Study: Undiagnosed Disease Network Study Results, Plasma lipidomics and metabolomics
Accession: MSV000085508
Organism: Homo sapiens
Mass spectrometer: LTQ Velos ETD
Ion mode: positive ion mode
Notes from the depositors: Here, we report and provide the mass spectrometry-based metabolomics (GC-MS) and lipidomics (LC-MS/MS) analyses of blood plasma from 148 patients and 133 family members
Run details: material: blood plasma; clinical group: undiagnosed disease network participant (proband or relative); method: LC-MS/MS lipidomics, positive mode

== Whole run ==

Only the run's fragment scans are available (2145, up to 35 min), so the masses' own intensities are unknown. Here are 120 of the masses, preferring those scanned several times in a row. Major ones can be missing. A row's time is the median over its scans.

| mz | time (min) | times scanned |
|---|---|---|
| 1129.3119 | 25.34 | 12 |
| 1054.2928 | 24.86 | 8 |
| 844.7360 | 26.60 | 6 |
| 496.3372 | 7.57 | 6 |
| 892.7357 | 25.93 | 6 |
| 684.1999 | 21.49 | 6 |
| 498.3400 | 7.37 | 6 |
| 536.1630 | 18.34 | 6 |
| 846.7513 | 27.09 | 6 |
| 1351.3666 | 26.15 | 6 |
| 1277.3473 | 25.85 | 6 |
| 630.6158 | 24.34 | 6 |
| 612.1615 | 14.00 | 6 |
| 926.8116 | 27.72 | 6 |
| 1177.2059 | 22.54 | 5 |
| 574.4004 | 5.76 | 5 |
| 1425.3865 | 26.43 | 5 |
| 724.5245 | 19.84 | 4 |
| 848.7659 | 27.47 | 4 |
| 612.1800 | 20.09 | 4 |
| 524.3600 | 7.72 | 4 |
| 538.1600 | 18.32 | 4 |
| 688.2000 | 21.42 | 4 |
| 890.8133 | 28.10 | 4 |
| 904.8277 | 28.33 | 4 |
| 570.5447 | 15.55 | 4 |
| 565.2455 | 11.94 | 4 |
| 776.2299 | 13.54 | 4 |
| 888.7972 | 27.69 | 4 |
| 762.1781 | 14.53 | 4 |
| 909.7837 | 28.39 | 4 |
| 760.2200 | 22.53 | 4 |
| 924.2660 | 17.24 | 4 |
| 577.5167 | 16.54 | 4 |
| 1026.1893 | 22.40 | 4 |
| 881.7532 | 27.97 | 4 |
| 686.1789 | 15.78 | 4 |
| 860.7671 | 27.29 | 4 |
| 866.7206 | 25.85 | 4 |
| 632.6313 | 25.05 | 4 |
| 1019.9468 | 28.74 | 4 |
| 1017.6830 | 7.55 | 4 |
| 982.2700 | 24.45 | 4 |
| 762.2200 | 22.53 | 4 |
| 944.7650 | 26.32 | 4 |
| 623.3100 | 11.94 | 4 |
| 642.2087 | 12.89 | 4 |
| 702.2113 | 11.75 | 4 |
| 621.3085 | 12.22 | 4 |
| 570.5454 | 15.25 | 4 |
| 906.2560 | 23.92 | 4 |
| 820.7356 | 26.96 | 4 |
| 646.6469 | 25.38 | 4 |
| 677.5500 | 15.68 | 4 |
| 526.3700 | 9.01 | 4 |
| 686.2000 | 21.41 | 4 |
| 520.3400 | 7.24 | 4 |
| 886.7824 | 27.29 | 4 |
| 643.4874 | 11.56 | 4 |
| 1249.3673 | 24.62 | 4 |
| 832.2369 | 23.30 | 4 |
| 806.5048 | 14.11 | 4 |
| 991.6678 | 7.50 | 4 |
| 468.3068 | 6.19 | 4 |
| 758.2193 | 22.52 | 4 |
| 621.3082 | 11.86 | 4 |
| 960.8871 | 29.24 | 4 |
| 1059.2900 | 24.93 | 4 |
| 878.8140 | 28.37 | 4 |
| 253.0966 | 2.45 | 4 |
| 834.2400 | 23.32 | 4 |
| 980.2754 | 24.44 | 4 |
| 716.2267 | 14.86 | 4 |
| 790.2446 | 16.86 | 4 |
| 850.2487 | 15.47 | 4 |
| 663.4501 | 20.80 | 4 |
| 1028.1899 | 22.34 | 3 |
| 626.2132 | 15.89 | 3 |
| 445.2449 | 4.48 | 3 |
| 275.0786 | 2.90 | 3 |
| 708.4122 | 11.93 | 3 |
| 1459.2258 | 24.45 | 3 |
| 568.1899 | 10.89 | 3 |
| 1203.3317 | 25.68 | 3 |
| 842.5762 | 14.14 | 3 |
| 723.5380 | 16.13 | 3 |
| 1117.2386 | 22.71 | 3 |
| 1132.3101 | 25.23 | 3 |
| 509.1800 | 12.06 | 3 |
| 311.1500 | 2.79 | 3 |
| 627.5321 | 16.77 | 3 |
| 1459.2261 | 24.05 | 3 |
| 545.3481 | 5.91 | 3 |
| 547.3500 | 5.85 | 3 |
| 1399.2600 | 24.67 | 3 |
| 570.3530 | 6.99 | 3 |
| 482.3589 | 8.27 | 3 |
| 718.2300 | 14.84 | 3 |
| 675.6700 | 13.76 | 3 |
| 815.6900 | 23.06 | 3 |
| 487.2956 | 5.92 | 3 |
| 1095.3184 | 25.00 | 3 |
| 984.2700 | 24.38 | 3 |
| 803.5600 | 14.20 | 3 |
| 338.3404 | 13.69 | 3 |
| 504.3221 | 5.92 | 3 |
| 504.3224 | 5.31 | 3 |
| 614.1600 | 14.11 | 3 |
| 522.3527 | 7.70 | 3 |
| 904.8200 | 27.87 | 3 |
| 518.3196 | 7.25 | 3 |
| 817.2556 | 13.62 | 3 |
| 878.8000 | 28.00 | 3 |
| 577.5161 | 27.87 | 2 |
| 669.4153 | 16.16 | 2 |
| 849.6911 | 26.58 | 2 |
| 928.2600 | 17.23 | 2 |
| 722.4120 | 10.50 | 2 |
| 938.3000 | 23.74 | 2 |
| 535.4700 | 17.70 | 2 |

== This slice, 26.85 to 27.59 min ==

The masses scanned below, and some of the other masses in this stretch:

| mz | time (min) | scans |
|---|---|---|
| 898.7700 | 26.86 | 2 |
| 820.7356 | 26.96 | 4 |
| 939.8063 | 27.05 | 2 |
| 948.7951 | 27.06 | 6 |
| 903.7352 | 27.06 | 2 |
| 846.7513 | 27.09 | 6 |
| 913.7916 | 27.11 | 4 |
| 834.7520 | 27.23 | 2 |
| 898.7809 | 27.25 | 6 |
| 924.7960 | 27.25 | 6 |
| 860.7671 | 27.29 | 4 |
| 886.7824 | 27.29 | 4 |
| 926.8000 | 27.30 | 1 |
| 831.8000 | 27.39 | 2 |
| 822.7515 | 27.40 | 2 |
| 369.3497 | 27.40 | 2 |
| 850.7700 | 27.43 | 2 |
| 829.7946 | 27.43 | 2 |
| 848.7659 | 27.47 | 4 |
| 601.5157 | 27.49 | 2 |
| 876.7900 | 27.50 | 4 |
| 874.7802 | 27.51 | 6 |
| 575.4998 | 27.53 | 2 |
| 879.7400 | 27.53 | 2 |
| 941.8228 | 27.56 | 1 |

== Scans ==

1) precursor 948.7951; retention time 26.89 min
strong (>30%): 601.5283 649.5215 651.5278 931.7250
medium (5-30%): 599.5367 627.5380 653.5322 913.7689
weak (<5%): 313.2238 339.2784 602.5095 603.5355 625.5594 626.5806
Ion formula probably C61H106NO6+.

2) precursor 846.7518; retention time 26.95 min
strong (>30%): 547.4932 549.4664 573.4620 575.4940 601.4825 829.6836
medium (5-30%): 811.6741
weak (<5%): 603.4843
Ion formula probably C53H100NO6+. Much of the strong signal is not assigned to this ion.

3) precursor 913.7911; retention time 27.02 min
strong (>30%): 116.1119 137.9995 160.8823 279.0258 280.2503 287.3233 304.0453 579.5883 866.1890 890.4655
Ion formula probably C57H105N2O6+. This ion alone may not settle the call.

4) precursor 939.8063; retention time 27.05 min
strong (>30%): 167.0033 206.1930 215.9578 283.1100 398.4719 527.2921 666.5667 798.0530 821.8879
Ion formula probably C59H107N2O6+. This ion alone may not settle the call.

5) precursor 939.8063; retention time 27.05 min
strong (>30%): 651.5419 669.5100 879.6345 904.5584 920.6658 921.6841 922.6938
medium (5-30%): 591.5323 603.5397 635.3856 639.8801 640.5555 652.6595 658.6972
Ion formula probably C59H107N2O6+. This ion alone may not settle the call.

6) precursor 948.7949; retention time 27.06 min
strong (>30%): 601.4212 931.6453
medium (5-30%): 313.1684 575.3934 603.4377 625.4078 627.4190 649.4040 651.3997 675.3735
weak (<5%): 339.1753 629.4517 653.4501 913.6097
Ion formula probably C61H106NO6+. Much of the strong signal is not assigned to this ion.

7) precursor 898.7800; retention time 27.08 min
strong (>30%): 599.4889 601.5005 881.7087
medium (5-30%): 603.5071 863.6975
Composition C57H104NO6+; not identified further. A better scan would help confirm this.

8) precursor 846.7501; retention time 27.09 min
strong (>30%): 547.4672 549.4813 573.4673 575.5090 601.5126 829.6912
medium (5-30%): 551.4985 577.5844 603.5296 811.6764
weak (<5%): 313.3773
Composition C53H100NO6+; not identified further. Much of the strong signal is not assigned to this ion.

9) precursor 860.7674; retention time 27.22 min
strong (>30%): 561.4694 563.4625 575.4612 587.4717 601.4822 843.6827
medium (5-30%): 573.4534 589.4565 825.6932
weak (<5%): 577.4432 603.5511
Ion formula probably C54H102NO6+. Much of the strong signal is not assigned to this ion.

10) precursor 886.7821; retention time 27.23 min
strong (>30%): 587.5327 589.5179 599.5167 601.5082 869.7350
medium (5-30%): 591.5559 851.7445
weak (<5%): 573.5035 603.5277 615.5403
Composition C56H104NO6+; not identified further.

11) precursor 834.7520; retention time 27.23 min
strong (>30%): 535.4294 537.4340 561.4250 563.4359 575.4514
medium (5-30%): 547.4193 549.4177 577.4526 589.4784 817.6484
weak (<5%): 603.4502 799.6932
Composition C52H100NO6+; not identified further. A better scan would help confirm this. Much of the strong signal is not assigned to this ion.

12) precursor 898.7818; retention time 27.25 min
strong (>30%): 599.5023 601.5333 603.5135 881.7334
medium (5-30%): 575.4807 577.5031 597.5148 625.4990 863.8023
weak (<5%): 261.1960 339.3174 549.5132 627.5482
Composition C57H104NO6+; not identified further. Much of the strong signal is not assigned to this ion.

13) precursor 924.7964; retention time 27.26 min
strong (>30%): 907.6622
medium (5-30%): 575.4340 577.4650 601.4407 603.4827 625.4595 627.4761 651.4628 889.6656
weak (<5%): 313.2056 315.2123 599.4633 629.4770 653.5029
Ion formula probably C59H106NO6+. Much of the strong signal is not assigned to this ion.

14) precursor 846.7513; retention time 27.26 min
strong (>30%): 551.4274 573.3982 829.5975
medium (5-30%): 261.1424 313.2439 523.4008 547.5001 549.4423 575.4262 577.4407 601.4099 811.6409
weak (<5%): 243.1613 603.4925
Ion formula probably C53H100NO6+.

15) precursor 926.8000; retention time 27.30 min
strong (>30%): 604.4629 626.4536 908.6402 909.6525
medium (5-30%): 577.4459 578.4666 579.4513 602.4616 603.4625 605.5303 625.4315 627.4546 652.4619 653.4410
Composition C59H106NO6+; not identified further. The selected precursor is its M+2 isotope peak.

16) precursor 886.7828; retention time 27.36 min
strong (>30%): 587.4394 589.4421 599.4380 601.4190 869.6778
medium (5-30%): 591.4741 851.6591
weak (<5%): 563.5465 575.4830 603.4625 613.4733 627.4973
Ion formula probably C56H104NO6+. Much of the strong signal is not assigned to this ion.

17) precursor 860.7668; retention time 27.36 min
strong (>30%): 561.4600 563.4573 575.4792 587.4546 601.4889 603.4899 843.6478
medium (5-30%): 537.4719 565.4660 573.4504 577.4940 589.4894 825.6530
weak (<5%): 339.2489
Ion formula probably C54H102NO6+. Much of the strong signal is not assigned to this ion.

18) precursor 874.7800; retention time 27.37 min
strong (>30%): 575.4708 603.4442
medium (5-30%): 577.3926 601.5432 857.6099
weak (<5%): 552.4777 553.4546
Ion formula probably C55H104NO6+. A better scan would help confirm this.

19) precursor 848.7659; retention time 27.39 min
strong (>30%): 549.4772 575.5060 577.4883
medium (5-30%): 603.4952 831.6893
Ion formula probably C53H102NO6+.

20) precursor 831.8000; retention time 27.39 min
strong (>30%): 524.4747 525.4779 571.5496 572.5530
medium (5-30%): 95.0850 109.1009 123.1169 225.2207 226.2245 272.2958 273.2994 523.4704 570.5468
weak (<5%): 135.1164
Low-mass fragments fit 123.1169 C9H15+, 109.1009 C8H13+, 95.0850 C7H11+. No formula scored well. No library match.

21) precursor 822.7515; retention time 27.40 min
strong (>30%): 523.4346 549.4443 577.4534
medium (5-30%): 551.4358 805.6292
Ion formula probably C51H100NO6+. A better scan would help confirm this. Much of the strong signal is not assigned to this ion.

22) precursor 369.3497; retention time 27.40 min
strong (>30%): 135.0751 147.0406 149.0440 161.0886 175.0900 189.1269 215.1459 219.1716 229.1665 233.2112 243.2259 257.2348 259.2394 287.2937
Composition C27H45+; not identified further. A better scan would help confirm this. Much of the strong signal is not assigned to this ion.

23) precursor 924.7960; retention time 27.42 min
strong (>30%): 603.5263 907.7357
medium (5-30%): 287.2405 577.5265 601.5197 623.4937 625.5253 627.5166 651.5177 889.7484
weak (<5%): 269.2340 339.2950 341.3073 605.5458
Composition C59H106NO6+; not identified further. A better scan would help confirm this.

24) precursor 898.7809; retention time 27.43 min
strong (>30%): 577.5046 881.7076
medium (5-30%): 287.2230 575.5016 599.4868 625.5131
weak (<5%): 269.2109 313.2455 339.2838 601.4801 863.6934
Ion formula probably C57H104NO6+.
Fragment ions: 599.4868 C38H65NO4+• | 577.5046 C36H67NO4+• | 575.5016 C37H67O4+ | 269.2109 C16H29O3+

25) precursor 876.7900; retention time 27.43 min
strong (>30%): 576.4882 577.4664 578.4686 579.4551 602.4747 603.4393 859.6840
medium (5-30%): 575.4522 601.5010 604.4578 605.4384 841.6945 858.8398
Ion formula probably C55H104NO6+. The selected precursor is its M+2 isotope peak.

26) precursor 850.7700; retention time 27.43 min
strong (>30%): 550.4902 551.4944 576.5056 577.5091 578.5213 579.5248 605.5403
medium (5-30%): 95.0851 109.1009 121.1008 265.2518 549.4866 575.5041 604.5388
Ion formula probably C53H102NO6+. The selected precursor is its M+2 isotope peak.

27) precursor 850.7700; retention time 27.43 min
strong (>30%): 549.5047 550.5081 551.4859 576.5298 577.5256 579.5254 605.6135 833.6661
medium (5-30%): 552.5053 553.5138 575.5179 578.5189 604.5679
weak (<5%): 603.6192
Ion formula probably C53H102NO6+. The selected precursor is its M+2 isotope peak.

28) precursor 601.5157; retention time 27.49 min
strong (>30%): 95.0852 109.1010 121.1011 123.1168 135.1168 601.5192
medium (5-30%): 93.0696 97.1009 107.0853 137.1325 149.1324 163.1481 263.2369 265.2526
Likely formula C39H70O5 ([M+H-H2O]+, ion C39H69O4+).
Fragment ions: 601.5192 C39H69O4+ precursor | 265.2526 C18H33O+ | 263.2369 C18H31O+ | 163.1481 C12H19+ | 149.1324 C11H17+ | 137.1325 C10H17+ | 135.1168 C10H15+ | 123.1168 C9H15+ | 121.1011 C9H13+ | 109.1010 C8H13+ | 107.0853 C8H11+ | 97.1009 C7H13+ | 95.0852 C7H11+ | 93.0696 C7H9+

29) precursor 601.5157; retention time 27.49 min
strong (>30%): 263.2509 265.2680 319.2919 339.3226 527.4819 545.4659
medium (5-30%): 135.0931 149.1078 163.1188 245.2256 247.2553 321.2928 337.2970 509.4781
Ion formula probably C39H69O4+. Much of the strong signal is not assigned to this ion.

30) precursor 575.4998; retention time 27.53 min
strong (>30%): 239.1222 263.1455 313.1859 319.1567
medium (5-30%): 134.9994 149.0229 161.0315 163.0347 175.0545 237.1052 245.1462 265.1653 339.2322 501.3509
Composition C37H67O4+; not identified further. A better scan would help confirm this. Much of the strong signal is not assigned to this ion.

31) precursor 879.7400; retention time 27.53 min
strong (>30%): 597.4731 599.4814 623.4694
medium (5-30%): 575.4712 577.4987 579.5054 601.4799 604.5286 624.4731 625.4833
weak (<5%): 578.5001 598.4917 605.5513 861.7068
Composition C55H100NaO6+; not identified further. A better scan would help confirm this.

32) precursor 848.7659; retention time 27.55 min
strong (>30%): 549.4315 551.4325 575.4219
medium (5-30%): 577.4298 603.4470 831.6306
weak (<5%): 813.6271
Composition C53H102NO6+; not identified further. A better scan would help confirm this. Much of the strong signal is not assigned to this ion.

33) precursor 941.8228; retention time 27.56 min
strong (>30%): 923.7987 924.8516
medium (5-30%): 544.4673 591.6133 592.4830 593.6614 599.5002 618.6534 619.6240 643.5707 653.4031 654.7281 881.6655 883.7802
Ion formula probably C59H109N2O6+. This ion alone may not settle the call.

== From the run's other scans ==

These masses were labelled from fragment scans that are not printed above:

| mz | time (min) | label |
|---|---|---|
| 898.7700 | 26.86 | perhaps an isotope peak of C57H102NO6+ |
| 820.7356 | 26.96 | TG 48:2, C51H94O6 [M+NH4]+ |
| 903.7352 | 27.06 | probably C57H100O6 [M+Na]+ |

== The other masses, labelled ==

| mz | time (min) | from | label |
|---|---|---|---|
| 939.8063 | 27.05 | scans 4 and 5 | tentatively C59H107N2O6+ |
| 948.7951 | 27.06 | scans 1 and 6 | tentatively C61H106NO6+ |
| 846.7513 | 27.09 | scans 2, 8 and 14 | tentatively C53H100NO6+ (the spectrum may be mixed) |
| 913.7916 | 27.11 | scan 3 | tentatively C57H105N2O6+ |
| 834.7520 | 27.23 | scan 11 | probably C52H100NO6+ (the spectrum may be mixed) |
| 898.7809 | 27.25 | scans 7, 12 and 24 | probably C57H104NO6+ |
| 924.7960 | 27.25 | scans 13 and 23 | tentatively C59H106NO6+ (the spectrum may be mixed) |
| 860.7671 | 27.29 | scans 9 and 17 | tentatively C54H102NO6+ (the spectrum may be mixed) |
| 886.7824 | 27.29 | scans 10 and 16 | probably C56H104NO6+ |
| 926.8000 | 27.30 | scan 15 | perhaps an isotope peak of C59H106NO6+ |
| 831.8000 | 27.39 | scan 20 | unknown |
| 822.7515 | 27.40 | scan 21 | tentatively C51H100NO6+ (the spectrum may be mixed) |
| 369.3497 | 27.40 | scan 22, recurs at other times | probably C27H45+ (the spectrum may be mixed) (perhaps background, or a peak's tail) |
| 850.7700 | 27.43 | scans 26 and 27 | perhaps an isotope peak of C53H102NO6+ |
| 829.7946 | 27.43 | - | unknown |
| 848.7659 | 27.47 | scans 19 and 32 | tentatively C53H102NO6+ |
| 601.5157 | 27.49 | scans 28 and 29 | probably C39H70O5 [M+H-H2O]+ |
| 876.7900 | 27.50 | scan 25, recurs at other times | perhaps an isotope peak of C55H104NO6+ (perhaps background, or a peak's tail) |
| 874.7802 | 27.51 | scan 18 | tentatively C55H104NO6+ |
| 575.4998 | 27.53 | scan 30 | probably C37H67O4+ (the spectrum may be mixed) |
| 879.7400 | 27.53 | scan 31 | probably C55H100NaO6+ |
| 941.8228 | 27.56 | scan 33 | tentatively C59H109N2O6+ |